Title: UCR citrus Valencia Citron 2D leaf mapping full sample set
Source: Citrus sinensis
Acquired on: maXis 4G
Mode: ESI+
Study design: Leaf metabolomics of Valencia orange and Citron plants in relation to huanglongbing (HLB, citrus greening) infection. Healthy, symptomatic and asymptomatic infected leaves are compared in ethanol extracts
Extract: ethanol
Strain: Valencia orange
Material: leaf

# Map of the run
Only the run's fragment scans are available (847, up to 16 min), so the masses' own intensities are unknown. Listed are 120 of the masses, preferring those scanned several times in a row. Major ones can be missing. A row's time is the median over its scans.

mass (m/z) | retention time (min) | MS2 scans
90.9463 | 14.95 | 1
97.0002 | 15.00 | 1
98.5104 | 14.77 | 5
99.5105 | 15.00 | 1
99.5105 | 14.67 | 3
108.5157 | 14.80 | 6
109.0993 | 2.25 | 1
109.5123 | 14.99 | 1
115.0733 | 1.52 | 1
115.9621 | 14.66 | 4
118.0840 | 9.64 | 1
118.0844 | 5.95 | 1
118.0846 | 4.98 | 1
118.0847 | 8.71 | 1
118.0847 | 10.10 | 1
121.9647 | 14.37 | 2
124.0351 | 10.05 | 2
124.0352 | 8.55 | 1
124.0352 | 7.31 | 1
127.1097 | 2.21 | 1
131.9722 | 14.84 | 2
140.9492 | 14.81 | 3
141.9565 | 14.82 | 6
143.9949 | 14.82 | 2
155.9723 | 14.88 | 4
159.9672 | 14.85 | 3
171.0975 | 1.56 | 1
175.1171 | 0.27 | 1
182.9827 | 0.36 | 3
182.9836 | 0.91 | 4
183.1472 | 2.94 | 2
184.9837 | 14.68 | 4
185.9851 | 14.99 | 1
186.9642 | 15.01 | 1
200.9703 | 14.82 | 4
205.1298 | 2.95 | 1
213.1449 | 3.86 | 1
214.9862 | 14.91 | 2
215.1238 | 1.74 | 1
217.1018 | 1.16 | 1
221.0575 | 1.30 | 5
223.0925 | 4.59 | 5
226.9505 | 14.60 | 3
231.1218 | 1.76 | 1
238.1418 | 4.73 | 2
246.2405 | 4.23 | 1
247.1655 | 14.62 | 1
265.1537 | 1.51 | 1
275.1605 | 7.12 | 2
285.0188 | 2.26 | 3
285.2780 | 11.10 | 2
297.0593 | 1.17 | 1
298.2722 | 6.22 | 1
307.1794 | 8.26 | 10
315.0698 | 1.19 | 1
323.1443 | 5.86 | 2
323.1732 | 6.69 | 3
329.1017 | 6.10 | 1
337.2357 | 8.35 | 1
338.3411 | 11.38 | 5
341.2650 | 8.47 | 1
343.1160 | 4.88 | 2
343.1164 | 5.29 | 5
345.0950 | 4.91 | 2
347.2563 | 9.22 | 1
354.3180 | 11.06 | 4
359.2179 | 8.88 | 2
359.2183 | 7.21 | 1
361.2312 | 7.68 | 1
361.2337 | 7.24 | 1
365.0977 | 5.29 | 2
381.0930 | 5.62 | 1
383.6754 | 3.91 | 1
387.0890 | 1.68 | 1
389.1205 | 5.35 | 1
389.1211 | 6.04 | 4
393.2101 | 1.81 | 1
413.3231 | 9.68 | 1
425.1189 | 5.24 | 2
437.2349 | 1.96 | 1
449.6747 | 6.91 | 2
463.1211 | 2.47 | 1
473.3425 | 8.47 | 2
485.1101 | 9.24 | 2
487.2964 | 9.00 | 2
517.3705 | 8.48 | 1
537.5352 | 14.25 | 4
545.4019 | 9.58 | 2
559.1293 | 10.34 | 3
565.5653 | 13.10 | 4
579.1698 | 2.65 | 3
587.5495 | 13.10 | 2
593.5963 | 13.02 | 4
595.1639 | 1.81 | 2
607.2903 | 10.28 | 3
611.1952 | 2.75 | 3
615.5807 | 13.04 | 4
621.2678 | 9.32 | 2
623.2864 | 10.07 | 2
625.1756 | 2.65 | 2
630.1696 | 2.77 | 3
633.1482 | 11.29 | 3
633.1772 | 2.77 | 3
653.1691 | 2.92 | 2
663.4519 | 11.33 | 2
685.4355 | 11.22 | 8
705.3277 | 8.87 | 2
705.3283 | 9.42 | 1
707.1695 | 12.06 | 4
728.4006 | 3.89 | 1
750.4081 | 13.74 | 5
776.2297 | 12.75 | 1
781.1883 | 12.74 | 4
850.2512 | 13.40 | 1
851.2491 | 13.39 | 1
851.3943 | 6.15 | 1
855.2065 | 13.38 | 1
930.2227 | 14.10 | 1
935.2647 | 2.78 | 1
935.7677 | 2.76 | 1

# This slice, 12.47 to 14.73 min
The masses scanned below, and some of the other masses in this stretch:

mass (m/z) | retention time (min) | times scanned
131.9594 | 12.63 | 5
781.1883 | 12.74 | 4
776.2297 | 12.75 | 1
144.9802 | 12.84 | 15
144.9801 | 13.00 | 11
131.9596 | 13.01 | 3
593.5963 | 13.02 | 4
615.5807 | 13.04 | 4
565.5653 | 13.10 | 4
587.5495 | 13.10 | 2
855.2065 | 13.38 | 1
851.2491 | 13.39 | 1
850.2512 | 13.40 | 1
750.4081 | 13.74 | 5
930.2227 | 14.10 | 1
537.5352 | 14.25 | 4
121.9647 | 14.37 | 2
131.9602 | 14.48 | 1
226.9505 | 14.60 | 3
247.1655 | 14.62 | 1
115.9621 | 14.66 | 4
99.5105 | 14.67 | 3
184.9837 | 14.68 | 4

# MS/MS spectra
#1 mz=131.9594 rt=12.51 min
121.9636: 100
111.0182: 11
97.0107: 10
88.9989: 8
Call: Likely inorganic or metal-containing ion. This scan alone may not settle the call.

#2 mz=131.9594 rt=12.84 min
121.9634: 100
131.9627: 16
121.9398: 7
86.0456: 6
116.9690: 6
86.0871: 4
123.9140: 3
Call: Likely inorganic or metal-containing ion.

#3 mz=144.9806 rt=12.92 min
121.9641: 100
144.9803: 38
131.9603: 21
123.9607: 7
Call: Likely inorganic or metal-containing ion. This scan alone may not settle the call.

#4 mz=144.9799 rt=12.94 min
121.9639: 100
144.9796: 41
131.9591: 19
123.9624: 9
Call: Likely inorganic or metal-containing ion. This scan alone may not settle the call.

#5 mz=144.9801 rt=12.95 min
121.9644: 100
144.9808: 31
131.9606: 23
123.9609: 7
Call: Likely inorganic or metal-containing ion. This scan alone may not settle the call.

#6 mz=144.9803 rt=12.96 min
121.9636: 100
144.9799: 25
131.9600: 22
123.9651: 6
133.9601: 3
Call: Likely inorganic or metal-containing ion.

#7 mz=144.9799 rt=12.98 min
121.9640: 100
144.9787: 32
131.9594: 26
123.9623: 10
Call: Likely inorganic or metal-containing ion.

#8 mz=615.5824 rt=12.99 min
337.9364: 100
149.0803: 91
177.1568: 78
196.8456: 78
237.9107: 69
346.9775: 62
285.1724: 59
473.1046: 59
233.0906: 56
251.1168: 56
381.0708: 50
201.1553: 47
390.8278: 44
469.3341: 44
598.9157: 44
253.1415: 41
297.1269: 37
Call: Tentative composition C38H76N2NaO2+. Another ion of the same compound would help confirm this.

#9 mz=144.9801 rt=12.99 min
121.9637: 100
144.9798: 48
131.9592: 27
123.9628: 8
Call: Likely inorganic or metal-containing ion. This scan alone may not settle the call.

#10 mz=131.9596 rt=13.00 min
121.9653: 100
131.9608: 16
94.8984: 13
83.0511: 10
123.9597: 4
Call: Likely inorganic or metal-containing ion. This scan alone may not settle the call.

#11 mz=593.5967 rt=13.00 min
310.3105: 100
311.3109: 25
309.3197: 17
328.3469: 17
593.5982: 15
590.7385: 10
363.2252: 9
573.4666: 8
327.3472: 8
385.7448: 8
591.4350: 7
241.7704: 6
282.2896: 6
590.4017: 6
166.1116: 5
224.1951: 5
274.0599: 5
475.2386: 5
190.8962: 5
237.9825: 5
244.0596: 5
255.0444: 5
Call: C38H77N2O2+; most likely C38H76N2O2 as [M+H]+. No structure assigned.
Possible structures for C38H76N2O2 [M+H]+ (probability):
- 39% CCCCCCCCCCCCCCCCCC(=O)NCCNC(=O)CCCCCCCCCCCCCCCCC
- 10% CC(C)CCCCCCCCCCCCCCC(=O)NCCNC(=O)CCCCCCCCCCCCCCC(C)C
- 4% CCCCCCCCCCCCCCCC(C)C(=O)NCCNC(=O)C(C)CCCCCCCCCCCCCCC
- 47% something else
Annotated peaks:
- 310.3105 C20H40NO+
- 593.5982 precursor

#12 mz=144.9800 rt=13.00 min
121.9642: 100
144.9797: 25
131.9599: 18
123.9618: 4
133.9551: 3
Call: Likely inorganic or metal-containing ion. This scan alone may not settle the call.

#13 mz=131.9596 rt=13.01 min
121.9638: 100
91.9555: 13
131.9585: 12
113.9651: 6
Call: Likely inorganic or metal-containing ion. This scan alone may not settle the call.

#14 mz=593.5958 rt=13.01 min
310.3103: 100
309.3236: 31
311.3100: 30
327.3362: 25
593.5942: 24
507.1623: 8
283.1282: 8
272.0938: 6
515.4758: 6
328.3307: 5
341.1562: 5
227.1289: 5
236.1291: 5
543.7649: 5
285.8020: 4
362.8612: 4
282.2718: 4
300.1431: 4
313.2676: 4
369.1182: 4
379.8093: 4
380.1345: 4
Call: [M+H]+ of C38H76N2O2; a weak lead is CCCCCCCCCCCCCCCCCC(=O)NCCNC(=O)CCCCCCCCCCCCCCCCC or something close to it. This scan alone may not settle the call.
Annotated peaks:
- 309.3236 C20H41N2+
- 310.3103 C20H40NO+
- 327.3362 C20H43N2O+
- 593.5942 precursor

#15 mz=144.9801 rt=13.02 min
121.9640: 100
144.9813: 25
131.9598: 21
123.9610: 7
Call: Likely inorganic or metal-containing ion. This scan alone may not settle the call.

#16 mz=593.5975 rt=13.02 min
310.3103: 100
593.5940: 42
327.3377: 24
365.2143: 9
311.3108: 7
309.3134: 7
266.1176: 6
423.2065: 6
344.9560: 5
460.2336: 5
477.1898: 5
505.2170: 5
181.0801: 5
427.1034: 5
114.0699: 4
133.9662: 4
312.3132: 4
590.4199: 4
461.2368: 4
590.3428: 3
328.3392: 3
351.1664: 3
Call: [M+H]+ of C38H76N2O2; a weak lead is CCCCCCCCCCCCCCCCCC(=O)NCCNC(=O)CCCCCCCCCCCCCCCCC or something close to it.
Annotated peaks:
- 309.3134 C21H41O+
- 310.3103 C20H40NO+
- 327.3377 C20H43N2O+
- 593.5940 precursor

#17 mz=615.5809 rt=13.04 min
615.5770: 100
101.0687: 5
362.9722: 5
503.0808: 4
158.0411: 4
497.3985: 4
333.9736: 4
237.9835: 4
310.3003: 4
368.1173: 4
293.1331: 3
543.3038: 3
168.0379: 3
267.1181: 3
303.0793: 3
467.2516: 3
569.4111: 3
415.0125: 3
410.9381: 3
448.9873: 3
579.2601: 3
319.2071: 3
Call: Appears at about the same time as scan 14, and together they fit one molecule, C38H76N2O2, as [M+H]+ there and [M+Na]+ here. The ion is then C38H76N2NaO2+.

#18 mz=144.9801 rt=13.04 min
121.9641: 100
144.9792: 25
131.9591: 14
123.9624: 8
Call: Likely inorganic or metal-containing ion. This scan alone may not settle the call.

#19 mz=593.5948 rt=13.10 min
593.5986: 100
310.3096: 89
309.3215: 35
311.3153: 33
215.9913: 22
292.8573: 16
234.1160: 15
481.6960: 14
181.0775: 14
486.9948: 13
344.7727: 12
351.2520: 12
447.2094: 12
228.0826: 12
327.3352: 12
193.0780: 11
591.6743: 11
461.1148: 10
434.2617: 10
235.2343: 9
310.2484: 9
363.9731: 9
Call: Tentative composition C38H77N2O2+.

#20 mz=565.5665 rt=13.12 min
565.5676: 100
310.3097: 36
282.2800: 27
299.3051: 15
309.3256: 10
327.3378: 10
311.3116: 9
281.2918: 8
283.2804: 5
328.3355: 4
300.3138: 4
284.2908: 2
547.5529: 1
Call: [M+H]+ of C36H72N2O2; probably N-[2-(hexadecanoylamino)ethyl]octadecanamide, CCCCCCCCCCCCCCCCCC(=O)NCCNC(=O)CCCCCCCCCCCCCCC or a near isomer.
Annotated peaks:
- 282.2800 C18H36NO+
- 299.3051 C18H39N2O+
- 309.3256 C20H41N2+
- 310.3097 C20H40NO+
- 327.3378 C20H43N2O+
- 565.5676 precursor

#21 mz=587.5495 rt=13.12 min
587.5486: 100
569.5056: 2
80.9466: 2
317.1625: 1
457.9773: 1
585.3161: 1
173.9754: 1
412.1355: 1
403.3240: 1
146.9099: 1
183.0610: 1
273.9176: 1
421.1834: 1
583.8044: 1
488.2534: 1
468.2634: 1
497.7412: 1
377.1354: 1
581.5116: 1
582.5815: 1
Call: Comes out with scan 20, and the two masses fit one molecule, C36H72N2O2, as [M+H]+ there and [M+Na]+ here. That would make the ion C36H72N2NaO2+.

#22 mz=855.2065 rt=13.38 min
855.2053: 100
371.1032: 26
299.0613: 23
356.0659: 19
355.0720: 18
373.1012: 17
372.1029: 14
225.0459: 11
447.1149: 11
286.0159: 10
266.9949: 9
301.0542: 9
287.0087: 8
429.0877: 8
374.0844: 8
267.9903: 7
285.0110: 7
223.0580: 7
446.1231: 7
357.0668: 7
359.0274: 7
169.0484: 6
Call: Tentative composition C42H40NaO18+. This scan alone may not settle the call.
Annotated peaks:
- 169.0484 C8H9O4+
- 299.0613 C9H15O11+
- 855.2053 precursor

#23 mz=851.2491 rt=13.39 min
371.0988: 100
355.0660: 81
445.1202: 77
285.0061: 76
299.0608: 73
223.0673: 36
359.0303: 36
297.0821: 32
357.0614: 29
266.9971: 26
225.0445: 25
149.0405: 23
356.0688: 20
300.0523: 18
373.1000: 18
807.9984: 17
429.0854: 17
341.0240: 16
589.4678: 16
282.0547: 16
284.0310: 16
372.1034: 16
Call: Likely siloxane background ion.

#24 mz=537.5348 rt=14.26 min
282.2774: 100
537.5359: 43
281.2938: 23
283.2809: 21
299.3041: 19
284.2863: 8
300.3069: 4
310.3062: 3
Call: C34H69N2O2+; most likely C34H68N2O2 as [M+H]+. No structure assigned. This scan alone may not settle the call.
Possible structures for C34H68N2O2 [M+H]+ (probability):
- 45% N-[2-(hexadecanoylamino)ethyl]hexadecanamide, CCCCCCCCCCCCCCCC(=O)NCCNC(=O)CCCCCCCCCCCCCCC
- 55% something else
Annotated peaks:
- 281.2938 C18H37N2+
- 282.2774 C18H36NO+
- 299.3041 C18H39N2O+
- 537.5359 precursor

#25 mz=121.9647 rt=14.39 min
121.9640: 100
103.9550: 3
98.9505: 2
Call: Likely inorganic or metal-containing ion. This scan alone may not settle the call.

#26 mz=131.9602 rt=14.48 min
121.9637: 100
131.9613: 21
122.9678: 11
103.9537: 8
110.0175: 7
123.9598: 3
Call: Likely inorganic or metal-containing ion.

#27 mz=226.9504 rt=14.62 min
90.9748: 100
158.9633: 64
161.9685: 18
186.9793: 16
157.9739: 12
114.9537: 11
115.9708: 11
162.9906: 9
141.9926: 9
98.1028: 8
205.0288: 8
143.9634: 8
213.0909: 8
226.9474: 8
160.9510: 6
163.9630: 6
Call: Likely salt cluster ion.

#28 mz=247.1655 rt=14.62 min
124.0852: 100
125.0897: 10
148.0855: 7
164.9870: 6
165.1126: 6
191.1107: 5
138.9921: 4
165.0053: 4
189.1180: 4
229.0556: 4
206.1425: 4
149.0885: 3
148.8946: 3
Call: Ion formula C12H19N6+; adduct and structure open. This scan alone may not settle the call. Some main peaks are unassigned, so the spectrum may be mixed.

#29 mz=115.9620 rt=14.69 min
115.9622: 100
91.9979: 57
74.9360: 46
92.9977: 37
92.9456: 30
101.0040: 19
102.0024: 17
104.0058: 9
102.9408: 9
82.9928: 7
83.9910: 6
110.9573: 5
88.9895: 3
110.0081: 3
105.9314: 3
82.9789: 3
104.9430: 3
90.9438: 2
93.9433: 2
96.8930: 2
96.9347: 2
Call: Likely inorganic or metal-containing ion. This scan alone may not settle the call.

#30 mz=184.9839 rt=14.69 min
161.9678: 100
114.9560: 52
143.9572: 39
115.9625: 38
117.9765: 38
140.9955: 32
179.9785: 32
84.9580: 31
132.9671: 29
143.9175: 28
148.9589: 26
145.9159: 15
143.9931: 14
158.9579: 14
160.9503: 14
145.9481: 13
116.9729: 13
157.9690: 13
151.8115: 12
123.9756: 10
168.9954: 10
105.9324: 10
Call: Likely inorganic or metal-containing ion. This scan alone may not settle the call.

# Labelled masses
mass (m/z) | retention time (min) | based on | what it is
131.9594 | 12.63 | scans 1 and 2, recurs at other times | probably an inorganic or metal-containing ion (perhaps background, or a peak's tail)
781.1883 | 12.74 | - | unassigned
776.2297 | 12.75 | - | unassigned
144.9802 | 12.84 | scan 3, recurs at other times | probably an inorganic or metal-containing ion (perhaps background, or a peak's tail)
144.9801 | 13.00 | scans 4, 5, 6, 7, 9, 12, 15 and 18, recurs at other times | probably an inorganic or metal-containing ion (perhaps background, or a peak's tail)
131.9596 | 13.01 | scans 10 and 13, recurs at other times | probably an inorganic or metal-containing ion (perhaps background, or a peak's tail)
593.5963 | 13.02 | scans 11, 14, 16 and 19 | tentatively CCCCCCCCCCCCCCCCCC(=O)NCCNC(=O)CCCCCCCCCCCCCCCCC or an isomer, C38H76N2O2 [M+H]+, usually a lab contaminant
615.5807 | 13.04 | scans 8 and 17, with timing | probably [M+Na]+ of the molecule that gives 593.5963 (C38H76N2O2), usually a lab contaminant
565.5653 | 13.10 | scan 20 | likely N-[2-(hexadecanoylamino)ethyl]octadecanamide or an isomer, C36H72N2O2 [M+H]+, usually a lab contaminant
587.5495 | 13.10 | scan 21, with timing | probably [M+Na]+ of the molecule that gives 565.5653 (likely N-[2-(hexadecanoylamino)ethyl]octadecanamide or an isomer), usually a lab contaminant
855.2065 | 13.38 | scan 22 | tentatively C42H40NaO18+
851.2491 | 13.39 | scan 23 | probably a siloxane background ion
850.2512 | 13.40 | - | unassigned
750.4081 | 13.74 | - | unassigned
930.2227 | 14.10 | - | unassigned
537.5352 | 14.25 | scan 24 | probably C34H68N2O2 [M+H]+
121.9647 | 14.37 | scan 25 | probably an inorganic or metal-containing ion
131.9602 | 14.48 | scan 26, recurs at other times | probably an inorganic or metal-containing ion (perhaps background, or a peak's tail)
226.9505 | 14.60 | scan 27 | probably a salt cluster ion
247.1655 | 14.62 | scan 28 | probably C12H19N6+ (the spectrum may be mixed)
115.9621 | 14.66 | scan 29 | probably an inorganic or metal-containing ion
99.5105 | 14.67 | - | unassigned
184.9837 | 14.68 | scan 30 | probably an inorganic or metal-containing ion

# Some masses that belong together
- At 13.02 min, 2 masses probably come from one molecule, tentatively CCCCCCCCCCCCCCCCCC(=O)NCCNC(=O)CCCCCCCCCCCCCCCCC or an isomer (C38H76N2O2), usually a lab contaminant: 593.5963 [M+H]+ and 615.5807 [M+Na]+.
- At 13.10 min, 2 masses probably come from one molecule, likely N-[2-(hexadecanoylamino)ethyl]octadecanamide or an isomer (C36H72N2O2), usually a lab contaminant: 565.5653 [M+H]+ and 587.5495 [M+Na]+.